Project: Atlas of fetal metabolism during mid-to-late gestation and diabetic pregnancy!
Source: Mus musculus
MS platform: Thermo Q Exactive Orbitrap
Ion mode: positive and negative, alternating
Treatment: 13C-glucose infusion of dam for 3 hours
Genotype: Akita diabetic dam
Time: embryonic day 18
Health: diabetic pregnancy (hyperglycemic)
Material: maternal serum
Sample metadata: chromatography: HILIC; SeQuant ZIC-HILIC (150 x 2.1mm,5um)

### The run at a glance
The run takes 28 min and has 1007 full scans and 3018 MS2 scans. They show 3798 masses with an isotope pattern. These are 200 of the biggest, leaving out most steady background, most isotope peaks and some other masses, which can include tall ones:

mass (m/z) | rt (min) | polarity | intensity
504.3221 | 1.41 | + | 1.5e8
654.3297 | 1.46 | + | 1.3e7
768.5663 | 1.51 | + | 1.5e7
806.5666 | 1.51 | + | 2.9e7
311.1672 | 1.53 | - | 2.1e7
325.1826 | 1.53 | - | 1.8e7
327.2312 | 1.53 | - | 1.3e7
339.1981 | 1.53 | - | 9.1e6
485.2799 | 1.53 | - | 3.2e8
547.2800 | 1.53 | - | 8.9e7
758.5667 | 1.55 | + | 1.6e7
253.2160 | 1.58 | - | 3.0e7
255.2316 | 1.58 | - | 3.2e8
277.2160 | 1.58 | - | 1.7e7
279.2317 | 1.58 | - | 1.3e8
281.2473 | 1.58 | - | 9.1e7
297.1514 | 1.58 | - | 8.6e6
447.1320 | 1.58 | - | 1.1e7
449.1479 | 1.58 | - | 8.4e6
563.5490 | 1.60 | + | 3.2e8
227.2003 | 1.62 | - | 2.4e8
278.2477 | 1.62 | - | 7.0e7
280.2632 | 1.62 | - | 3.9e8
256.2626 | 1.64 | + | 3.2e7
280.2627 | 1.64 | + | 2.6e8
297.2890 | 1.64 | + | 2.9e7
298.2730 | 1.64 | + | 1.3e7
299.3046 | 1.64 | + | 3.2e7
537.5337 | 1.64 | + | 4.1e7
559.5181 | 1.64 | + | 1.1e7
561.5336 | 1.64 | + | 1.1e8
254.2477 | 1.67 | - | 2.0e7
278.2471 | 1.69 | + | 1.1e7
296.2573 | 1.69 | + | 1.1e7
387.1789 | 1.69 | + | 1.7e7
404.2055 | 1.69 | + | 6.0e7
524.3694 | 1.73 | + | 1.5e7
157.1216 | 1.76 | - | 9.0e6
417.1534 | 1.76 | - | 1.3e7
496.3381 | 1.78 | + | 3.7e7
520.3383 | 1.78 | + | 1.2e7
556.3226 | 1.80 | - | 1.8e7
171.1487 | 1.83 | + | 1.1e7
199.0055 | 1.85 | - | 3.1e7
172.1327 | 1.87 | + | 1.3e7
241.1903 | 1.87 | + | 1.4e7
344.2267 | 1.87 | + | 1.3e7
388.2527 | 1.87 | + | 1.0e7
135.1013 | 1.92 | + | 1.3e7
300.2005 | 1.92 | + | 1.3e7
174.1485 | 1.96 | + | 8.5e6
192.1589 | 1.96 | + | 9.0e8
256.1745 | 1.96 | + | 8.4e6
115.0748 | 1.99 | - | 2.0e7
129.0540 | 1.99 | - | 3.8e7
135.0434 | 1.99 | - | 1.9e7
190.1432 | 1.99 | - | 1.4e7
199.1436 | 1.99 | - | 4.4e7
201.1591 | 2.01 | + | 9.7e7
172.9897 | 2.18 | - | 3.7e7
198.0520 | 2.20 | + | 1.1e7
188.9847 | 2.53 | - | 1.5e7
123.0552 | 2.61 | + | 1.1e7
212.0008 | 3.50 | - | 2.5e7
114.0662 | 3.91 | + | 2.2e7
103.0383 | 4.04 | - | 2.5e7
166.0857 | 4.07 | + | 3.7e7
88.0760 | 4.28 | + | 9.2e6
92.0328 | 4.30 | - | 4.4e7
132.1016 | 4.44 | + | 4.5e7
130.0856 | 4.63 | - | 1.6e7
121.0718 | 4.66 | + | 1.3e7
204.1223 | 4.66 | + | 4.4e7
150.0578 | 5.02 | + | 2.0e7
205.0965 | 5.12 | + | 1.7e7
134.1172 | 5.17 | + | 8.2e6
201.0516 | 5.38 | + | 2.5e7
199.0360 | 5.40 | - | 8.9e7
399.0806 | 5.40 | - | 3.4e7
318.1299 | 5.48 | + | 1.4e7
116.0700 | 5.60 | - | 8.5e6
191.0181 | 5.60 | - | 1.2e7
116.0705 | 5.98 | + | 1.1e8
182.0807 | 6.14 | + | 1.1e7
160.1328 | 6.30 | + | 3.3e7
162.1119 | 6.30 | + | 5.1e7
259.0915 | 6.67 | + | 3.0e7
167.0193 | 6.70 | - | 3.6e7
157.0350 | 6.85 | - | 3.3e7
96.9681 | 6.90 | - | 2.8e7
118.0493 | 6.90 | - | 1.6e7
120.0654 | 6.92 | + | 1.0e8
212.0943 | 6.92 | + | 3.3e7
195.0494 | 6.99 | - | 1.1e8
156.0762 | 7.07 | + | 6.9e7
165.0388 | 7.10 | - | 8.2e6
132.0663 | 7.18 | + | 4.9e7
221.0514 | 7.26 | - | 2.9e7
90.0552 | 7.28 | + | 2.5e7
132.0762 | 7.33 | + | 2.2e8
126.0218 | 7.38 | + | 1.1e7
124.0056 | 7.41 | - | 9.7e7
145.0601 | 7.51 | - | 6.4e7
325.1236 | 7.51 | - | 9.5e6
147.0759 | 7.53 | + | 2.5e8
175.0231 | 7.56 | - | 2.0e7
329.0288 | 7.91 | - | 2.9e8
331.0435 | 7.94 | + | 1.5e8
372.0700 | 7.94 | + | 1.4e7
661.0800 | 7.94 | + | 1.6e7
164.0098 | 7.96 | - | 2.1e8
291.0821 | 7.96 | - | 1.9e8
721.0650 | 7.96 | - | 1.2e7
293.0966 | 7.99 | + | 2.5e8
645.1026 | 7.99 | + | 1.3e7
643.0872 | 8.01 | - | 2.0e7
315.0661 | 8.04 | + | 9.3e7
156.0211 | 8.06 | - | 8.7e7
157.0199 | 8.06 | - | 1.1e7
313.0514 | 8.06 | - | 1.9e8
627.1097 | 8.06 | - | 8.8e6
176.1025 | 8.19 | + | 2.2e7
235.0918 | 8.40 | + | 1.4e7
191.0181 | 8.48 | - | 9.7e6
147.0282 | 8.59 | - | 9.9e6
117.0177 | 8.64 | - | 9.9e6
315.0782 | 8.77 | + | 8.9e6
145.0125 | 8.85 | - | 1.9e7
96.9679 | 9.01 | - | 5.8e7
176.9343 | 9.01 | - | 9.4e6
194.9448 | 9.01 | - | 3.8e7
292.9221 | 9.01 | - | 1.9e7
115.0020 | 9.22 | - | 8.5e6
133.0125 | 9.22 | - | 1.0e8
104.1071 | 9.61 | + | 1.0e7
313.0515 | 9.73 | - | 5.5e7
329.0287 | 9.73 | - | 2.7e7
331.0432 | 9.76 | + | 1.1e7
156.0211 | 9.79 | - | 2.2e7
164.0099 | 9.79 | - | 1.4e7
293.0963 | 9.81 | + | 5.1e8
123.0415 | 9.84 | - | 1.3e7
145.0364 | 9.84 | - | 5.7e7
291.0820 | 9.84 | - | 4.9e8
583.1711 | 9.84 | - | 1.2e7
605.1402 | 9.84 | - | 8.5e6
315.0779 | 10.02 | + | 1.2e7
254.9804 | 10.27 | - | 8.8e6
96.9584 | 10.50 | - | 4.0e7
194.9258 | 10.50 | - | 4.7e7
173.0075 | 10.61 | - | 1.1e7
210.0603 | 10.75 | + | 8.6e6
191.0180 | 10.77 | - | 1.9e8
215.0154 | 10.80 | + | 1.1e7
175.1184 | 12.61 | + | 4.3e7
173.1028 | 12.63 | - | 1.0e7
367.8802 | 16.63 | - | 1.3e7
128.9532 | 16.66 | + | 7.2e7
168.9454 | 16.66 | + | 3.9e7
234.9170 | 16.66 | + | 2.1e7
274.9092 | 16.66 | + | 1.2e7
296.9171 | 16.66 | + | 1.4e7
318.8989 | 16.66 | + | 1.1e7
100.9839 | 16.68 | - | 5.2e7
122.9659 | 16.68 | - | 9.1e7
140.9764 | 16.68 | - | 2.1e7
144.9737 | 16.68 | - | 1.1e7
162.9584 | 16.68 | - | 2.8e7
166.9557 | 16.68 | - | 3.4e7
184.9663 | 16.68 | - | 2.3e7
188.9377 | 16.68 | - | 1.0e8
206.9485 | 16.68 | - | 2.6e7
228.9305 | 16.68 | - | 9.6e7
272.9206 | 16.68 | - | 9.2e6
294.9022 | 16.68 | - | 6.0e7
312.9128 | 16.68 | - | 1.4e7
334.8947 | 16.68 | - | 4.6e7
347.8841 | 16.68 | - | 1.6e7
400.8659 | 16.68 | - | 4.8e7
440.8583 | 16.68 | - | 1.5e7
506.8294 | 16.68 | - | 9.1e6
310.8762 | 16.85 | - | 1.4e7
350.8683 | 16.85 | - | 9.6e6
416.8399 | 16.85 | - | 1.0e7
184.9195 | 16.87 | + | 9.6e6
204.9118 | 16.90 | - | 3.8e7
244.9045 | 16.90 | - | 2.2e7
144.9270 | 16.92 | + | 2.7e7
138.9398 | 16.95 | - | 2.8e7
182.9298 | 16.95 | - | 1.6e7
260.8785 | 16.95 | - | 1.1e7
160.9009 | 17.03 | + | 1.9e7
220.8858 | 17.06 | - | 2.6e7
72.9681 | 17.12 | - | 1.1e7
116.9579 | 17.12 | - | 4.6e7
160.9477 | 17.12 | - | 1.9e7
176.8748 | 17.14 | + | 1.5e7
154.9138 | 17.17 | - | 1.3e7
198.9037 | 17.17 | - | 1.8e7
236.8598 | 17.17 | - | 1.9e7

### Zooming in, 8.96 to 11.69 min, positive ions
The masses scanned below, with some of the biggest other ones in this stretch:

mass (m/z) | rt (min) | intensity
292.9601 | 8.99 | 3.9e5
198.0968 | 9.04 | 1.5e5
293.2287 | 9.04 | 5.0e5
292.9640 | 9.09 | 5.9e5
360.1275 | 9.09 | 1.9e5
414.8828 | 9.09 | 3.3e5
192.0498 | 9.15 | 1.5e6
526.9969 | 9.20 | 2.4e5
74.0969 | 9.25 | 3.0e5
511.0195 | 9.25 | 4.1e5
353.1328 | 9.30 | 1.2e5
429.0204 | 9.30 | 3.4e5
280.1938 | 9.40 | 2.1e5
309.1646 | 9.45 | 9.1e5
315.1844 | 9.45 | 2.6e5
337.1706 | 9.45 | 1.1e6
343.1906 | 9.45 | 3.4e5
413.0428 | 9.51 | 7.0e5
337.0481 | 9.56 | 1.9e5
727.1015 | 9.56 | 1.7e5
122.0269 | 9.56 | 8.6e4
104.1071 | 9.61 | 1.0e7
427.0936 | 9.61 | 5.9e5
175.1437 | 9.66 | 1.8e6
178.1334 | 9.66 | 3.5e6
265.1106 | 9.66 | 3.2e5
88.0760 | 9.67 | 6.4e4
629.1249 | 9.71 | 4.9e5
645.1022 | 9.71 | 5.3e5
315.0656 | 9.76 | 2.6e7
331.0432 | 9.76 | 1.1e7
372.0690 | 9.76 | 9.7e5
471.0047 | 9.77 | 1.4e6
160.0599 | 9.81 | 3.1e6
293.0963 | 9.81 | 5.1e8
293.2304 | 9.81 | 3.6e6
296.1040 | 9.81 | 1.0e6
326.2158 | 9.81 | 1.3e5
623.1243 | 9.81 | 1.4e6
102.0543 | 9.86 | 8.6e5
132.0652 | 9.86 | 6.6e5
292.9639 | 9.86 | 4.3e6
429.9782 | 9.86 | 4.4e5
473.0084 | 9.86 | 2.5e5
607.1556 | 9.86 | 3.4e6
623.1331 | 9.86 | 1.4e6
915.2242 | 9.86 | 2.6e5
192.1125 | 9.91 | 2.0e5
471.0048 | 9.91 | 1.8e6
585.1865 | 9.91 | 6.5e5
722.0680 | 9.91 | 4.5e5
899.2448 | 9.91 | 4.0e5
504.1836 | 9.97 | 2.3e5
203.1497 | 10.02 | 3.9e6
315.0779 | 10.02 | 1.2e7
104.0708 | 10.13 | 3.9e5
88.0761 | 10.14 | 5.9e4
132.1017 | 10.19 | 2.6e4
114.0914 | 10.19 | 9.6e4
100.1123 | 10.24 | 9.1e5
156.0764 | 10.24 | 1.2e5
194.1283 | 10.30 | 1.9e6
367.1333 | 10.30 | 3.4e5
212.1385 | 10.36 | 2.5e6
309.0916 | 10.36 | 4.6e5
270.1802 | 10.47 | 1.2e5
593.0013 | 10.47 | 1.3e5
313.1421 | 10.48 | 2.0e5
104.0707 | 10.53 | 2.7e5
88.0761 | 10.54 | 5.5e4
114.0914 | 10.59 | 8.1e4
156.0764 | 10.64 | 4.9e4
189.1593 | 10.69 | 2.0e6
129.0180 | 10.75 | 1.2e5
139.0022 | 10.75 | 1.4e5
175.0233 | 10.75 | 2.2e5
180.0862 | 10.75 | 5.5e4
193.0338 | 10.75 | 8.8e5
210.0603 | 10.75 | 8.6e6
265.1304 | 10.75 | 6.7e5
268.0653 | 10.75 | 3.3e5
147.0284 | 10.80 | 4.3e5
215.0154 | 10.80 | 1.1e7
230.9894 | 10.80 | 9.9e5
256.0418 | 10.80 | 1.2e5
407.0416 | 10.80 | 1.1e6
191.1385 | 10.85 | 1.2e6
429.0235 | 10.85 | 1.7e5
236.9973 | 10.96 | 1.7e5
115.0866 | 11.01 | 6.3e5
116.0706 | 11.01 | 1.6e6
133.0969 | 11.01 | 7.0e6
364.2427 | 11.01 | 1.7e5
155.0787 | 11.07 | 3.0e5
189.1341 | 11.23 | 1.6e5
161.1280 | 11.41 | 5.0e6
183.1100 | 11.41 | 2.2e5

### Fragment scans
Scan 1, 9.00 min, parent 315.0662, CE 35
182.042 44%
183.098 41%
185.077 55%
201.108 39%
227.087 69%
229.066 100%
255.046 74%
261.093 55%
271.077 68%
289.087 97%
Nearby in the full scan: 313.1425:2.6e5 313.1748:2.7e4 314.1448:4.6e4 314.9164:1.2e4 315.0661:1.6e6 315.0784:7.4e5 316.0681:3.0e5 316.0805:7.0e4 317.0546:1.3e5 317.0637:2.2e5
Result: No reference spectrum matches. No formula scored well. Losses from the precursor: CO2 to 271.077, C2H4O2 to 255.046, C3H2O3 to 229.066.

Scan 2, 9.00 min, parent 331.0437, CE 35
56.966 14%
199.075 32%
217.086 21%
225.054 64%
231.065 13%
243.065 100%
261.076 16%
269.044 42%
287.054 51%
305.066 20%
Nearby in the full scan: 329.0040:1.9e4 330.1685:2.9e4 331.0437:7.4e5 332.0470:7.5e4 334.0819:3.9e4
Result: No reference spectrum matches. No formula scored well. Losses from the precursor: CO2 to 287.054.

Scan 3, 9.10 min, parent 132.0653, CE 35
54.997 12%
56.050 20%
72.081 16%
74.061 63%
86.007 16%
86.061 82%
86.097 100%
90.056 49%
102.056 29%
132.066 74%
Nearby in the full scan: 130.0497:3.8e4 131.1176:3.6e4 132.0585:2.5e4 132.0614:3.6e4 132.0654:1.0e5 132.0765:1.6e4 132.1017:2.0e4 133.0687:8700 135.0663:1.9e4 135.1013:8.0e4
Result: Ion formula C5H10NO3+; adduct and structure open. Confidence 0.99.
Fragment ions: m/z 56.050 C3H6N+ (C2H4O3 lost); m/z 74.061 C3H8NO+ (C2H2O2 lost); m/z 86.061 C4H8NO+ (CH2O2 lost); m/z 90.056 C3H8NO2+ (C2H2O lost); m/z 102.056 C4H8NO2+ (CH2O lost); m/z 132.066 C5H10NO3+ (precursor)

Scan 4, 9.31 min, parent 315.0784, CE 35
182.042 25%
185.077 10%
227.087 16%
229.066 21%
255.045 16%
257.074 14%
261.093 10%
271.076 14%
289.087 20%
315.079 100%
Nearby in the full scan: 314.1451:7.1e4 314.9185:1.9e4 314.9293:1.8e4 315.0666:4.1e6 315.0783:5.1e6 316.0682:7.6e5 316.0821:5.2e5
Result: Likely EDTA, O=C(O)CN(CCN(CC(=O)O)CC(=O)O)CC(=O)O or a close isomer (C10H16N2O8, [M+Na]+). Confidence 0.85.
Candidates for C10H16N2O8 [M+Na]+, with the chance of each: EDTA, O=C(O)CN(CCN(CC(=O)O)CC(=O)O)CC(=O)O: 38%; CC(=O)ON(CCN(CC(=O)O)CC(=O)O)CC(=O)O: 3%; something else: 59%
Fragment ions: m/z 182.042 C6H9NNaO4+ (C4H7NO4 lost); m/z 255.045 C9H12NaO7+ (CH4N2O lost); m/z 257.074 C8H14N2NaO6+ (C2H2O2 lost); m/z 315.079 C10H16N2NaO8+ (precursor)

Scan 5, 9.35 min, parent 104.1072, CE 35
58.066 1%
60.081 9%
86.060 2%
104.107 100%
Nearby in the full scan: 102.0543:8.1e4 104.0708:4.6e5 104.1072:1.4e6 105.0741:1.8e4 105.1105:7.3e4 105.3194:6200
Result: [M]+ of C5H14NO, probably Choline, C[N+](C)(C)CCO. Confidence 0.89.
Candidates for C5H14NO [M]+, with the chance of each: Choline, C[N+](C)(C)CCO: 89%; something else: 11%
Fragment ions: m/z 58.066 C3H8N+ dimethyliminium; m/z 60.081 C3H10N+ protonated trimethylamine; m/z 104.107 C5H14NO+ (precursor)

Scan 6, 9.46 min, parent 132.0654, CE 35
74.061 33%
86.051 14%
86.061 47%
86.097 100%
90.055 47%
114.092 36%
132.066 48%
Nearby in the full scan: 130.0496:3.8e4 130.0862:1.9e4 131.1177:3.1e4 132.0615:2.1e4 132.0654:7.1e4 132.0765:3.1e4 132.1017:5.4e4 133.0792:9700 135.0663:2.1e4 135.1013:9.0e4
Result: Ion C5H10NO3+, likely [M+H]+ of C5H9NO3; structure open. The spectrum may be mixed.

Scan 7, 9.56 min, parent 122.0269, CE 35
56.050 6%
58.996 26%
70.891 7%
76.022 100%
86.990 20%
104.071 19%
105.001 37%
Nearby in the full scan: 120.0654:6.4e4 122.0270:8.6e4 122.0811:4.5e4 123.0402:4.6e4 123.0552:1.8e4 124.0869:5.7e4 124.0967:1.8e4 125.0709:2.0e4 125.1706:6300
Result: Tentatively Cysteine, NC(CS)C(=O)O (C3H7NO2S, [M+H]+). Confidence 0.57.
Candidates for C3H7NO2S [M+H]+, with the chance of each: Cysteine, NC(CS)C(=O)O: 57%; something else: 43%
Fragment ions: m/z 56.050 C3H6N+ (H2O2S lost); m/z 58.996 C2H3S+ (CH5NO2 lost); m/z 76.022 C2H6NS+ (CH2O2 lost); m/z 86.990 C3H3OS+ (H2O + NH3 lost); m/z 105.001 C3H5O2S+ (NH3 lost)

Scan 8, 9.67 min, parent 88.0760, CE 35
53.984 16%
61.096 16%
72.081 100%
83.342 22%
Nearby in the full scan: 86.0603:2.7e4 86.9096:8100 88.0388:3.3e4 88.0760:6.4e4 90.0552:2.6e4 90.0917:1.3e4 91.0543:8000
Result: Ion formula C4H10NO+; adduct and structure open. A better scan would help confirm this.

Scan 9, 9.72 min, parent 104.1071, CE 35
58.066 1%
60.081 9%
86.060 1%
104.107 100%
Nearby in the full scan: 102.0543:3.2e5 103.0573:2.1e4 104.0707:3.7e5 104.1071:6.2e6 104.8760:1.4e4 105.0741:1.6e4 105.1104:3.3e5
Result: [M]+ of C5H14NO, probably Choline, C[N+](C)(C)CCO. Confidence 0.89.
Candidates for C5H14NO [M]+, with the chance of each: Choline, C[N+](C)(C)CCO: 89%; something else: 11%
Fragment ions: m/z 58.066 C3H8N+ dimethyliminium; m/z 60.081 C3H10N+ protonated trimethylamine; m/z 104.107 C5H14NO+ (precursor)

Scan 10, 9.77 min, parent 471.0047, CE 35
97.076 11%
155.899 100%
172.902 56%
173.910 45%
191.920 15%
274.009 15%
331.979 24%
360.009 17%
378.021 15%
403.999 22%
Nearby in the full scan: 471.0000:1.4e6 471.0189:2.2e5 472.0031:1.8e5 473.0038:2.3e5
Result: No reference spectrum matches. No formula scored well. Fragments with one fitting formula: 97.076 C5H9N2+.

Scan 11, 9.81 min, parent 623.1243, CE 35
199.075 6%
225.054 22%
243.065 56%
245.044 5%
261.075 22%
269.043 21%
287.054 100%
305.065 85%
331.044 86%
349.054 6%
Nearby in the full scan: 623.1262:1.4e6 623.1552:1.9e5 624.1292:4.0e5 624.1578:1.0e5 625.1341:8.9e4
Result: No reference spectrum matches. Tentative formulas, best first: C27H27O17+, score 0.37.

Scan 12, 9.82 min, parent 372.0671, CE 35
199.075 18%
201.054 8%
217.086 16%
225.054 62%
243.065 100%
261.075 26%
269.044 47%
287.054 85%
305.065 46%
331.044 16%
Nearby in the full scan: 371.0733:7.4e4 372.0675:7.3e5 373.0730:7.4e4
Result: Probably not a sample metabolite as such: calcium adduct ion, CaC12H18N3O8+. Confidence 0.75.

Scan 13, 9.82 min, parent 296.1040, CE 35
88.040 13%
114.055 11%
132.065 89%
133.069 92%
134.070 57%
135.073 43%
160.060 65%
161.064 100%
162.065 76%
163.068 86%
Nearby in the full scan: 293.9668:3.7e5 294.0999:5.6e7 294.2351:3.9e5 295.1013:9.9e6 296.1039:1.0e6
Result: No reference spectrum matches. No formula scored well. Fragments with one fitting formula: 132.065 C5H10NO3+, 88.040 C3H6NO2+.

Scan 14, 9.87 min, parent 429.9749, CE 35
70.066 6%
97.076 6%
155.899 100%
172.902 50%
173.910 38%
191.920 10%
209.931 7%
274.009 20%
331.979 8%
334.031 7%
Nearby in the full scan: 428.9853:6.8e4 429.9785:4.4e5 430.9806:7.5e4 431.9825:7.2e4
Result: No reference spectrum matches. No formula scored well. Fragments with one fitting formula: 97.076 C5H9N2+, 70.066 C4H8N+.

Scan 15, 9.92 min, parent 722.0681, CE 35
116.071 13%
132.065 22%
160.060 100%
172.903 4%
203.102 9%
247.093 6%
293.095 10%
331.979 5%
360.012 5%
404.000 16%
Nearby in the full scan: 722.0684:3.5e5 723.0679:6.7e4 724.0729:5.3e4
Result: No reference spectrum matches. No formula scored well. Fragments with one fitting formula: 132.065 C5H10NO3+, 116.071 C5H10NO2+.

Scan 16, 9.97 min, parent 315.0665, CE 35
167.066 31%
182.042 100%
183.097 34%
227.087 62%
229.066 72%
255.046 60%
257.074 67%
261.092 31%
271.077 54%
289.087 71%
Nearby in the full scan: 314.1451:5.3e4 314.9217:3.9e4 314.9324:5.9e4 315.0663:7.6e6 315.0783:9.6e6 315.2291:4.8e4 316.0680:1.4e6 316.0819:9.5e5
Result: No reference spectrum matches. No formula scored well. Losses from the precursor: CO2 to 271.077, C2H4O2 to 255.046, C3H2O3 to 229.066. The spectrum may be mixed.

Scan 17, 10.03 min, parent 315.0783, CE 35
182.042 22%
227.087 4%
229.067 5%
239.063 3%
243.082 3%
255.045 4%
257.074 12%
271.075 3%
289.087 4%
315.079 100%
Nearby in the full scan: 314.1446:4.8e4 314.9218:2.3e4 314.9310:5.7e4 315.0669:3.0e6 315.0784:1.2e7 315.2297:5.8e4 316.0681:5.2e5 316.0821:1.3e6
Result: [M+Na]+ of C10H16N2O8, probably EDTA, O=C(O)CN(CCN(CC(=O)O)CC(=O)O)CC(=O)O. Confidence 0.86. Class: Carboxylic acids and derivatives.
Candidates for C10H16N2O8 [M+Na]+, with the chance of each: EDTA, O=C(O)CN(CCN(CC(=O)O)CC(=O)O)CC(=O)O: 86%; something else: 14%
Fragment ions: m/z 182.042 C6H9NNaO4+ (C4H7NO4 lost); m/z 239.063 C8H12N2NaO5+ (C2H4O3 lost); m/z 255.045 C9H12NaO7+ (CH4N2O lost); m/z 257.074 C8H14N2NaO6+ (C2H2O2 lost); m/z 315.079 C10H16N2NaO8+ (precursor)

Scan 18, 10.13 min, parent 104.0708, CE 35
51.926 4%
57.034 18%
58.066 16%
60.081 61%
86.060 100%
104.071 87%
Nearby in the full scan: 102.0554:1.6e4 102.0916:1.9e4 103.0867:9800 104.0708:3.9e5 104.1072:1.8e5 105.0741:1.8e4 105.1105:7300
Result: [M+H]+ of C4H9NO2, probably 3-aminoisobutanoic acid, CC(CN)C(=O)O. Confidence 0.73. Class: Carboxylic acids and derivatives.
Candidates for C4H9NO2 [M+H]+, with the chance of each: 3-aminoisobutanoic acid, CC(CN)C(=O)O: 73%; something else: 27%
Fragment ions: m/z 57.034 C3H5O+ (CH5NO lost); m/z 58.066 C3H8N+ (CH2O2 lost); m/z 60.081 C3H10N+ (CO2 lost); m/z 86.060 C4H8NO+ (H2O lost); m/z 104.071 C4H10NO2+ (precursor)

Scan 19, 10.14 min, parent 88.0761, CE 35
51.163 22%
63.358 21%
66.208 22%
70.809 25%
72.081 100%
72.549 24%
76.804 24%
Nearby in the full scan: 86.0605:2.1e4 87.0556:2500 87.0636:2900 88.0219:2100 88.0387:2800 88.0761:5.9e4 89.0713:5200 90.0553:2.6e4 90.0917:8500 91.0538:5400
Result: Ion formula C4H10NO+; adduct and structure open. A better scan would help confirm this. Some main peaks are unassigned, so the spectrum may be mixed.

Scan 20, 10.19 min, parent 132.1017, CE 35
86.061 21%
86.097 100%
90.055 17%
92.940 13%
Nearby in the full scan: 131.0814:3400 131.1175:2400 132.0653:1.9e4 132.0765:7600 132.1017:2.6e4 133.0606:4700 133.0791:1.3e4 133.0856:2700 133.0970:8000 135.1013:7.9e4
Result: Ion C6H14NO2+, likely [M+H]+ of C6H13NO2; structure open. Confidence 0.86. The spectrum may be mixed.
Candidates for C6H13NO2 [M+H]+, with the chance of each: 2-(propylamino)propanoic acid, CCCNC(C)C(=O)O: 11%; Leucine, CC(C)CC(N)C(=O)O: 6%; Isoleucine, CCC(C)C(N)C(=O)O: 4%; something else: 79%
Fragment ions: m/z 86.061 C4H8NO+ (C2H6O lost); m/z 86.097 C5H12N+ (CH2O2 lost); m/z 90.055 C3H8NO2+ (C3H6 lost)

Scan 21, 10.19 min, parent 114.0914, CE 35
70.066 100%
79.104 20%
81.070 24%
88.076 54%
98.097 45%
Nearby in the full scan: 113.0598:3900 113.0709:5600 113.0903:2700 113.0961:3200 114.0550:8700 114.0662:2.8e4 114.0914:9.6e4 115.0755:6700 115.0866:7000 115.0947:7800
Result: Ion C6H12NO+, likely [M+H]+ of C6H11NO; structure open. Confidence 0.82.
Candidates for C6H13NO2 [M+H-H2O]+, with the chance of each: 4-(2-Hydroxyethyl)morpholine, OCCN1CCOCC1: 10%; something else: 90%
Fragment ions: m/z 70.066 C4H8N+ (C2H4O lost); m/z 88.076 C4H10NO+ (C2H2 lost)

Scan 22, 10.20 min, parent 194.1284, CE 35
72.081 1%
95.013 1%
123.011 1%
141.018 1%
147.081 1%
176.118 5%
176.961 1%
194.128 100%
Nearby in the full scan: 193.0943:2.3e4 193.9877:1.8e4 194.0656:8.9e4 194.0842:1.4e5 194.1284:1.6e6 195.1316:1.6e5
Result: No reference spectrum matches. Tentative formulas, best first: C10H16N3O+, score 0.81. Top candidate: [M+H]+ of C10H15N3O. If C10H16N3O+: assigned product ions: 176.118 C10H14N3+, 72.081 C4H10N+. Losses from the precursor: H2O to 176.118.

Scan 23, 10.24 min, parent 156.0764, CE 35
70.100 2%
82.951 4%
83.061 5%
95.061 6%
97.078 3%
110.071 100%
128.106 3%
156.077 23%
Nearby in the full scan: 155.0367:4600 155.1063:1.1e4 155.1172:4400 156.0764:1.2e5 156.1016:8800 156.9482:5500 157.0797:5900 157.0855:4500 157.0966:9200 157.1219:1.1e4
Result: [M+H]+ of C6H9N3O2, probably histidine, NC(Cc1c[nH]cn1)C(=O)O. Confidence 0.89.
Candidates for C6H9N3O2 [M+H]+, with the chance of each: histidine, NC(Cc1c[nH]cn1)C(=O)O: 89%; something else: 11%
Fragment ions: m/z 83.061 C4H7N2+ from *Cc1c[nH]cn1; m/z 95.061 C5H7N2+ (CH3NO2 lost); m/z 110.071 C5H8N3+ histidine immonium; m/z 156.077 C6H10N3O2+ (precursor)

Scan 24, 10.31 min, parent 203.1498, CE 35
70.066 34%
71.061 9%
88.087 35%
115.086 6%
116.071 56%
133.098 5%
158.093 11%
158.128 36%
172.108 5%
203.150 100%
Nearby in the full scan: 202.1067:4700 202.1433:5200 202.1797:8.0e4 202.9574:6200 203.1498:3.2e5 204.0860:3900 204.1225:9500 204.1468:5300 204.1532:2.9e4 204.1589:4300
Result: Tentatively Symmetric dimethylarginine, CN=C(NC)NCCCC(N)C(=O)O (C8H18N4O2, [M+H]+). Confidence 0.53. Class: Carboxylic acids and derivatives.
Candidates for C8H18N4O2 [M+H]+, with the chance of each: Symmetric dimethylarginine, CN=C(NC)NCCCC(N)C(=O)O: 53%; N,N-dimethylarginine, [H]N=C(NCCCC(N)C(=O)O)N(C)C: 12%; something else: 35%
Fragment ions: m/z 70.066 C4H8N+ (C4H11N3O2 lost); m/z 71.061 C3H7N2+ (C5H12N2O2 lost); m/z 88.087 C3H10N3+ (C5H9NO2 lost); m/z 115.086 C5H11N2O+ (C3H8N2O lost); m/z 116.071 C5H10NO2+ (C3H9N3 lost); m/z 133.098 C5H13N2O2+ (C3H6N2 lost); m/z 158.093 C6H12N3O2+ (C2H7N lost); m/z 158.128 C7H16N3O+ (CH3NO lost); m/z 172.108 C7H14N3O2+ (CH5N lost); m/z 203.150 C8H19N4O2+ (precursor)

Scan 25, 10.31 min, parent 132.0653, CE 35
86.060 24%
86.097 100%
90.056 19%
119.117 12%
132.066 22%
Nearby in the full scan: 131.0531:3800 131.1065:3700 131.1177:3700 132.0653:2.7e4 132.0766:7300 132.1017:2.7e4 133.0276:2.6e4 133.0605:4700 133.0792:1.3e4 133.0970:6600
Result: Ion C5H10NO3+, likely [M+H]+ of C5H9NO3; structure open. Some main peaks are unassigned, so the spectrum may be mixed. The spectrum may be mixed.

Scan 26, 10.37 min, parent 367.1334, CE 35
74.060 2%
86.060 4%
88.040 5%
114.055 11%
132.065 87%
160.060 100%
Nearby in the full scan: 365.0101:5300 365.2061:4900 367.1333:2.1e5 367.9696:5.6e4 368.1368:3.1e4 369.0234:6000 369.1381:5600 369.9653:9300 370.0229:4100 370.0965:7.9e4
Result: Tentatively O=C(O)CN(CCN(CC(=O)O)CC(=O)OCC(O)CO)CC(=O)O (C13H22N2O10, [M+H]+). Confidence 0.55.
Candidates for C13H22N2O10 [M+H]+, with the chance of each: O=C(O)CN(CCN(CC(=O)O)CC(=O)OCC(O)CO)CC(=O)O: 55%; O=C(O)CN(CCOCOCCN(CC(=O)O)CC(=O)O)CC(=O)O (in silico): 5%; something else: 40%
Fragment ions: m/z 88.040 C3H6NO2+; m/z 114.055 C5H8NO2+; m/z 132.065 C5H10NO3+; m/z 160.060 C6H10NO4+

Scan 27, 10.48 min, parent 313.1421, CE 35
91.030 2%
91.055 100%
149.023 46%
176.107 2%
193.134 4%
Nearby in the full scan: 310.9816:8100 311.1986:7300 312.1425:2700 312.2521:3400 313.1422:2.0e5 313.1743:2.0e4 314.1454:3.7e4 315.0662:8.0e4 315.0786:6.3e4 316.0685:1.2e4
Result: Likely Benzyl butyl phthalate, CCCCOC(=O)c1ccccc1C(=O)OCc1ccccc1 or a close isomer (C19H20O4, [M+H]+). Confidence 0.86.
Fragment ions: m/z 91.055 C7H7+; m/z 149.023 C8H5O3+ (C11H16O lost)

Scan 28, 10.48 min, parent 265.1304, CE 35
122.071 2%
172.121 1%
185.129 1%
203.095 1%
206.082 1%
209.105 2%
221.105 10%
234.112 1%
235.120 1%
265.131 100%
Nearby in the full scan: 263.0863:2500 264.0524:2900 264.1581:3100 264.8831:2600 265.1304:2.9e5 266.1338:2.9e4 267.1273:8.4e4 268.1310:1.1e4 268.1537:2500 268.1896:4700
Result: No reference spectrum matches. Tentative formulas, best first: C11H22ClN2O3+, score 0.11; C10H22N2O4P+, score 0.09.

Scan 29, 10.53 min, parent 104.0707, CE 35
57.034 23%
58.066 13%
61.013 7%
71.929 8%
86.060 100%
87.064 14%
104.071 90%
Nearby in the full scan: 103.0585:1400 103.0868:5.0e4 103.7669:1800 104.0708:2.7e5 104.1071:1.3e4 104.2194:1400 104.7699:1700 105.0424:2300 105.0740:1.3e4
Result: Tentatively 3-aminoisobutanoic acid, CC(CN)C(=O)O (C4H9NO2, [M+H]+). Confidence 0.62.
Candidates for C4H9NO2 [M+H]+, with the chance of each: 3-aminoisobutanoic acid, CC(CN)C(=O)O: 62%; something else: 38%
Fragment ions: m/z 57.034 C3H5O+ (CH5NO lost); m/z 58.066 C3H8N+ (CH2O2 lost); m/z 86.060 C4H8NO+ (H2O lost); m/z 104.071 C4H10NO2+ (precursor)

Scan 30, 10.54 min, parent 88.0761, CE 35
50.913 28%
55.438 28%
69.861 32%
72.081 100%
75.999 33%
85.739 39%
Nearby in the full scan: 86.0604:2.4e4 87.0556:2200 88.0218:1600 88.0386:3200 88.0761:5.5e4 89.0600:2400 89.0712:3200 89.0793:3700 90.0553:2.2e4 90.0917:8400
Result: Best ion formula, uncertain: C4H10NO+. Some main peaks are unassigned, so the spectrum may be mixed.

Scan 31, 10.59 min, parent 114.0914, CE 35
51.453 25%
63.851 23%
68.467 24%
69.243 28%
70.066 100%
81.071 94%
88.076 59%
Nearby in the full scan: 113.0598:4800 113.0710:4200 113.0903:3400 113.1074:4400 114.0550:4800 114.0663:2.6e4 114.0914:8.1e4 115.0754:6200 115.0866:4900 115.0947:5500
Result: Ion C6H12NO+, likely [M+H]+ of C6H11NO; structure open.

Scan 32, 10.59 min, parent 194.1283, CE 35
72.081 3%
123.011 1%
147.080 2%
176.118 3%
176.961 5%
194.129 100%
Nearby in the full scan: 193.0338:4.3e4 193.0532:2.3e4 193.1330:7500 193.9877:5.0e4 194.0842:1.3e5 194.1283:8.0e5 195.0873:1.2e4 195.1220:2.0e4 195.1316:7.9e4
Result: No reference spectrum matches. No formula scored well. Losses from the precursor: H2O to 176.118. Fragments with one fitting formula: 72.081 C4H10N+.

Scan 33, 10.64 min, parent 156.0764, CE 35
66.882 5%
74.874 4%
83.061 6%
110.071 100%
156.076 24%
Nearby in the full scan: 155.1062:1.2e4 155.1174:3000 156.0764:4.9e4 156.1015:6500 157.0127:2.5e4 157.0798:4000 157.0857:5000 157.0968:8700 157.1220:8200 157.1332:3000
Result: Ion C6H10N3O2+, likely [M+H]+ of C6H9N3O2; structure open. Confidence 0.77.
Candidates for C6H9N3O2 [M+H]+, with the chance of each: histidine, NC(Cc1c[nH]cn1)C(=O)O: 32%; 3-Imidazolyl-alanine, NC(Cc1ncc[nH]1)C(=O)O: 3%; something else: 65%
Fragment ions: m/z 83.061 C4H7N2+ (C2H3NO2 lost); m/z 110.071 C5H8N3+ (CH2O2 lost); m/z 156.076 C6H10N3O2+ (precursor)

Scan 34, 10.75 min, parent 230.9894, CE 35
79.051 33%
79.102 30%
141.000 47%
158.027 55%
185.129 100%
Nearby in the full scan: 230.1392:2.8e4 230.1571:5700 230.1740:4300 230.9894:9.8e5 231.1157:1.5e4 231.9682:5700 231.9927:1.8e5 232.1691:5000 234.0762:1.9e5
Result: Ion formula C6H8KO7+; adduct and structure open. Another ion of the same compound would help confirm this. Some main peaks are unassigned, so the spectrum may be mixed.

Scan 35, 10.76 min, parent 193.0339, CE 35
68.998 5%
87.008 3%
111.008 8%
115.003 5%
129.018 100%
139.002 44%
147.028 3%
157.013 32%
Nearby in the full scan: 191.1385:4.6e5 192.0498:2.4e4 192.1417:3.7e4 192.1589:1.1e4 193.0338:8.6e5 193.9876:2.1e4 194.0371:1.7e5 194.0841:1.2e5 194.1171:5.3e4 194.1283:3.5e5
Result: Comes out with scan 34, and together they fit one molecule, C6H8O7, as [M+K]+ there and [M+H]+ here. Putatively Citric acid (C6H8O7, [M+H]+): O=C(O)CC(O)(CC(=O)O)C(=O)O.
Fragment ions: m/z 68.998 C3HO2+ (C3H8O5 lost); m/z 87.008 C3H3O3+ (C3H6O4 lost); m/z 111.008 C5H3O3+; m/z 115.003 C4H3O4+ (C2H6O3 lost); m/z 129.018 C5H5O4+ (CH2O2 + H2O lost); m/z 147.028 C5H7O5+ (CH2O2 lost); m/z 157.013 C6H5O5+ (2 H2O lost)

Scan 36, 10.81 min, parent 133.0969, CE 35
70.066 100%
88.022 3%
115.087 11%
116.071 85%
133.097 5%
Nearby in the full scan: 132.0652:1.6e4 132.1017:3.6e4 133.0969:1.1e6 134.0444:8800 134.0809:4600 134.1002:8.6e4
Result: [M+H]+ of C5H12N2O2, probably Ornithine, NCCCC(N)C(=O)O. Confidence 0.83.
Candidates for C5H12N2O2 [M+H]+, with the chance of each: Ornithine, NCCCC(N)C(=O)O: 83%; something else: 17%
Fragment ions: m/z 70.066 C4H8N+ (CH5NO2 lost); m/z 115.087 C5H11N2O+ (H2O lost); m/z 116.071 C5H10NO2+ (NH3 lost); m/z 133.097 C5H13N2O2+ (precursor)

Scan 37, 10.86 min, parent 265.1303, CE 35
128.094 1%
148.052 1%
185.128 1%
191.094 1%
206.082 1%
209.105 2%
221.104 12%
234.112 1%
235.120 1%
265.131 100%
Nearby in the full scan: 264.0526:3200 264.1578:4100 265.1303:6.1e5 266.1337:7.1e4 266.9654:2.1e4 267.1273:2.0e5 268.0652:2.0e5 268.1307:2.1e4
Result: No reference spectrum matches. Tentative formulas, best first: C11H22ClN2O3+, score 0.19; C10H22N2O4P+, score 0.11.

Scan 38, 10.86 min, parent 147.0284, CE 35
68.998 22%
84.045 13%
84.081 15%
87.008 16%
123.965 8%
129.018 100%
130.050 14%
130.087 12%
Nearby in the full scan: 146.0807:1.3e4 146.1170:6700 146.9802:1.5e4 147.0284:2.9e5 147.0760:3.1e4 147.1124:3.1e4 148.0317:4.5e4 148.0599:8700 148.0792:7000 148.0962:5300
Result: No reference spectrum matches. No formula scored well. Losses from the precursor: H2O to 129.018, C2H4O2 to 87.008. Fragments with one fitting formula: 87.008 C3H3O3+, 84.045 C4H6NO+.

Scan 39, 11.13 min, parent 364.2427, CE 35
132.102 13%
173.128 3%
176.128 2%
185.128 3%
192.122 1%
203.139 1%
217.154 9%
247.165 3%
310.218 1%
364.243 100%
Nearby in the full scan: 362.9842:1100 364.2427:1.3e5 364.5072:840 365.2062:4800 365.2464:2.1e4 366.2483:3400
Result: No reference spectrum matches. Tentative formulas, best first: C16H34N3O6+, score 0.73. Top candidate: [M+H]+ of C16H33N3O6. If C16H34N3O6+: peaks explained: 247.165 C11H23N2O4+, 217.154 C10H21N2O3+, 203.139 C9H19N2O3+, 192.122 C8H18NO4+, 185.128 C9H17N2O2+, 176.128 C8H18NO3+, 173.128 C8H17N2O2+, 132.102 C6H14NO2+.

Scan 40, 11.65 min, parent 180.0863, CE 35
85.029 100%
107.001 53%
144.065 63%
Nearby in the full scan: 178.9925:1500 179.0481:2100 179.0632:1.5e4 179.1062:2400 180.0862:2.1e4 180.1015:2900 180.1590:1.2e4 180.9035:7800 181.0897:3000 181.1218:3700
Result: Best ion formula, uncertain: C6H14NO5+. Confidence 0.78.
Candidates for C6H13NO5 [M+H]+, with the chance of each: Nojirimycin, OCC1NC(O)C(O)C(O)C1O: 31%; something else: 69%
Fragment ions: m/z 85.029 C4H5O2+; m/z 144.065 C6H10NO3+ (2 H2O lost)

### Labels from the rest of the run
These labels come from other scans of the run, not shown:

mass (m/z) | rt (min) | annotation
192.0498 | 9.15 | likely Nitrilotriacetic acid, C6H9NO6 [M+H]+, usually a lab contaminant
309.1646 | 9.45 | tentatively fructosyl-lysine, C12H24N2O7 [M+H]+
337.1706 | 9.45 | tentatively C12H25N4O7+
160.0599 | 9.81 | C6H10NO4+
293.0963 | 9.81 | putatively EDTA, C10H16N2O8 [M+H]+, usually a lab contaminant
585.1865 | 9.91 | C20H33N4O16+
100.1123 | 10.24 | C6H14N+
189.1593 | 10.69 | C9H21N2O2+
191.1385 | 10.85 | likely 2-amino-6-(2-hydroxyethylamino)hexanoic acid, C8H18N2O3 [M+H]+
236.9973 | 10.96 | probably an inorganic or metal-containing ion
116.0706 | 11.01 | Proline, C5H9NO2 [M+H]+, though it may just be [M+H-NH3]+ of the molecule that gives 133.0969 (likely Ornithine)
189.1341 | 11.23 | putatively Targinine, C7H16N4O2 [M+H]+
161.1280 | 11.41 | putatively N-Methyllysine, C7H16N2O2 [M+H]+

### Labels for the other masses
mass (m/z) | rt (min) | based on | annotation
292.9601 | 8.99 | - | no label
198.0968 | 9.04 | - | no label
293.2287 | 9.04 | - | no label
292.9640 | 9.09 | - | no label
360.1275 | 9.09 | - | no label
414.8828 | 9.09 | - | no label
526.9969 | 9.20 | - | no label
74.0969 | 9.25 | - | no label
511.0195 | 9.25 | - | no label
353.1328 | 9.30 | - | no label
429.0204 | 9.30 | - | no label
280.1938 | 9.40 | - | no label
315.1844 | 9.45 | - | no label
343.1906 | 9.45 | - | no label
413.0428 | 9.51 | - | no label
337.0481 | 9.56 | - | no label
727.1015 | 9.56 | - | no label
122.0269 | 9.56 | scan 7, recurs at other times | tentatively Cysteine, C3H7NO2S [M+H]+ (perhaps background, or a peak's tail)
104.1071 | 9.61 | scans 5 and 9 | likely Choline, C5H14NO [M]+
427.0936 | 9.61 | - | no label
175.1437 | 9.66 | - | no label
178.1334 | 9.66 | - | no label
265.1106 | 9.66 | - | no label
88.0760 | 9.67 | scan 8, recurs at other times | probably C4H10NO+ (perhaps background, or a peak's tail)
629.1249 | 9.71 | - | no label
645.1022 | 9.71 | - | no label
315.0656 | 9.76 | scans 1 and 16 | no label
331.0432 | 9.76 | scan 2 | no label
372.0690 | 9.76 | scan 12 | probably a calcium adduct ion
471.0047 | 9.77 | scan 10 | no label
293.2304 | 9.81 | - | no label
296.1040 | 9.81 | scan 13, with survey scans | probably an isotope peak of 293.0963
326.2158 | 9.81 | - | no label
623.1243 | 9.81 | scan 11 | no label
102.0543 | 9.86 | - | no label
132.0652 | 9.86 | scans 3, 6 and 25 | probably C5H9NO3 [M+H]+ (the spectrum may be mixed)
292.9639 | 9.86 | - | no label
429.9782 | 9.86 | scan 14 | no label
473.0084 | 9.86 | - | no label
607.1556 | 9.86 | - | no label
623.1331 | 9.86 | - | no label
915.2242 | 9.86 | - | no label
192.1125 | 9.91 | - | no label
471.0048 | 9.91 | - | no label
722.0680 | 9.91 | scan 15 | no label
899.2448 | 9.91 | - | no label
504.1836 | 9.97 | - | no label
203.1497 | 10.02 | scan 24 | tentatively Symmetric dimethylarginine, C8H18N4O2 [M+H]+
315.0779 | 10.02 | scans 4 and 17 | likely EDTA or an isomer, C10H16N2O8 [M+Na]+, usually a lab contaminant
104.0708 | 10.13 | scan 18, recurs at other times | likely 3-aminoisobutanoic acid, C4H9NO2 [M+H]+ (perhaps background, or a peak's tail)
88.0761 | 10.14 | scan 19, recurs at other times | probably C4H10NO+ (the spectrum may be mixed) (perhaps background, or a peak's tail)
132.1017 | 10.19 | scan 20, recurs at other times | probably C6H13NO2 [M+H]+ (the spectrum may be mixed) (perhaps background, or a peak's tail)
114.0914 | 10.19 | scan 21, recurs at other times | probably C6H11NO [M+H]+ (perhaps background, or a peak's tail)
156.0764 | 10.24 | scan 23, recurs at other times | likely histidine, C6H9N3O2 [M+H]+ (perhaps background, or a peak's tail)
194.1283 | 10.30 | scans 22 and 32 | no label
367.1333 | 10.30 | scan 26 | tentatively O=C(O)CN(CCN(CC(=O)O)CC(=O)OCC(O)CO)CC(=O)O, C13H22N2O10 [M+H]+
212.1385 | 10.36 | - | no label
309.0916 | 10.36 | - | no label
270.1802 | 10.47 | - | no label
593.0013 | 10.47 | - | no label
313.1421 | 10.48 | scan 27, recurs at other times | likely Benzyl butyl phthalate or an isomer, C19H20O4 [M+H]+, usually a lab contaminant (perhaps background, or a peak's tail)
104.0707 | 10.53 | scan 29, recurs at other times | tentatively 3-aminoisobutanoic acid, C4H9NO2 [M+H]+ (perhaps background, or a peak's tail)
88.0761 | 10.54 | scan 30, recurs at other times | tentatively C4H10NO+ (the spectrum may be mixed) (perhaps background, or a peak's tail)
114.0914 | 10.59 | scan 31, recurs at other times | probably C6H11NO [M+H]+ (perhaps background, or a peak's tail)
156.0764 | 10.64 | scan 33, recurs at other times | probably C6H9N3O2 [M+H]+ (perhaps background, or a peak's tail)
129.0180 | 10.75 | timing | probably an in-source fragment of the molecule that gives 193.0338 (putatively Citric acid)
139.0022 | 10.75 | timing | probably an in-source fragment of the molecule that gives 193.0338 (putatively Citric acid)
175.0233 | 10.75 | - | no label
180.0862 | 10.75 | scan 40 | tentatively C6H14NO5+
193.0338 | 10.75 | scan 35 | putatively Citric acid, C6H8O7 [M+H]+
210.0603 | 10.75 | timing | probably [M+NH4]+ of the molecule that gives 193.0338 (putatively Citric acid)
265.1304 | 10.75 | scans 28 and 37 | no label
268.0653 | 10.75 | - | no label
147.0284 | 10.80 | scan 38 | no label
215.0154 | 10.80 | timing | probably [M+Na]+ of the molecule that gives 193.0338 (putatively Citric acid)
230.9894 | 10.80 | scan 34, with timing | probably [M+K]+ of the molecule that gives 193.0338 (putatively Citric acid)
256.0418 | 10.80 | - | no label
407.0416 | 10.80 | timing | probably [2M+Na]+ of the molecule that gives 193.0338 (putatively Citric acid)
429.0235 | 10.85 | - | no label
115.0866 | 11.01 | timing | probably [M+H-H2O]+ of the molecule that gives 133.0969 (likely Ornithine)
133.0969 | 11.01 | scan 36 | likely Ornithine, C5H12N2O2 [M+H]+
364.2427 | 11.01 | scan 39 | no label
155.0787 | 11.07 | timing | probably [M+Na]+ of the molecule that gives 133.0969 (likely Ornithine)
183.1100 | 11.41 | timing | probably [M+Na]+ of the molecule that gives 161.1280 (putatively N-Methyllysine)

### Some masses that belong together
- At 10.75 min, 7 masses probably come from one molecule, putatively Citric acid (C6H8O7): 193.0338 [M+H]+, 215.0154 [M+Na]+, 210.0603 [M+NH4]+, 230.9894 [M+K]+, 407.0416 [2M+Na]+, 129.0180 fragment and 139.0022 fragment.
- At 11.01 min, 3 masses probably come from one molecule, likely Ornithine (C5H12N2O2): 133.0969 [M+H]+, 155.0787 [M+Na]+ and 115.0866 [M+H-H2O]+.
- At 11.41 min, 2 masses probably come from one molecule, putatively N-Methyllysine (C7H16N2O2): 161.1280 [M+H]+ and 183.1100 [M+Na]+.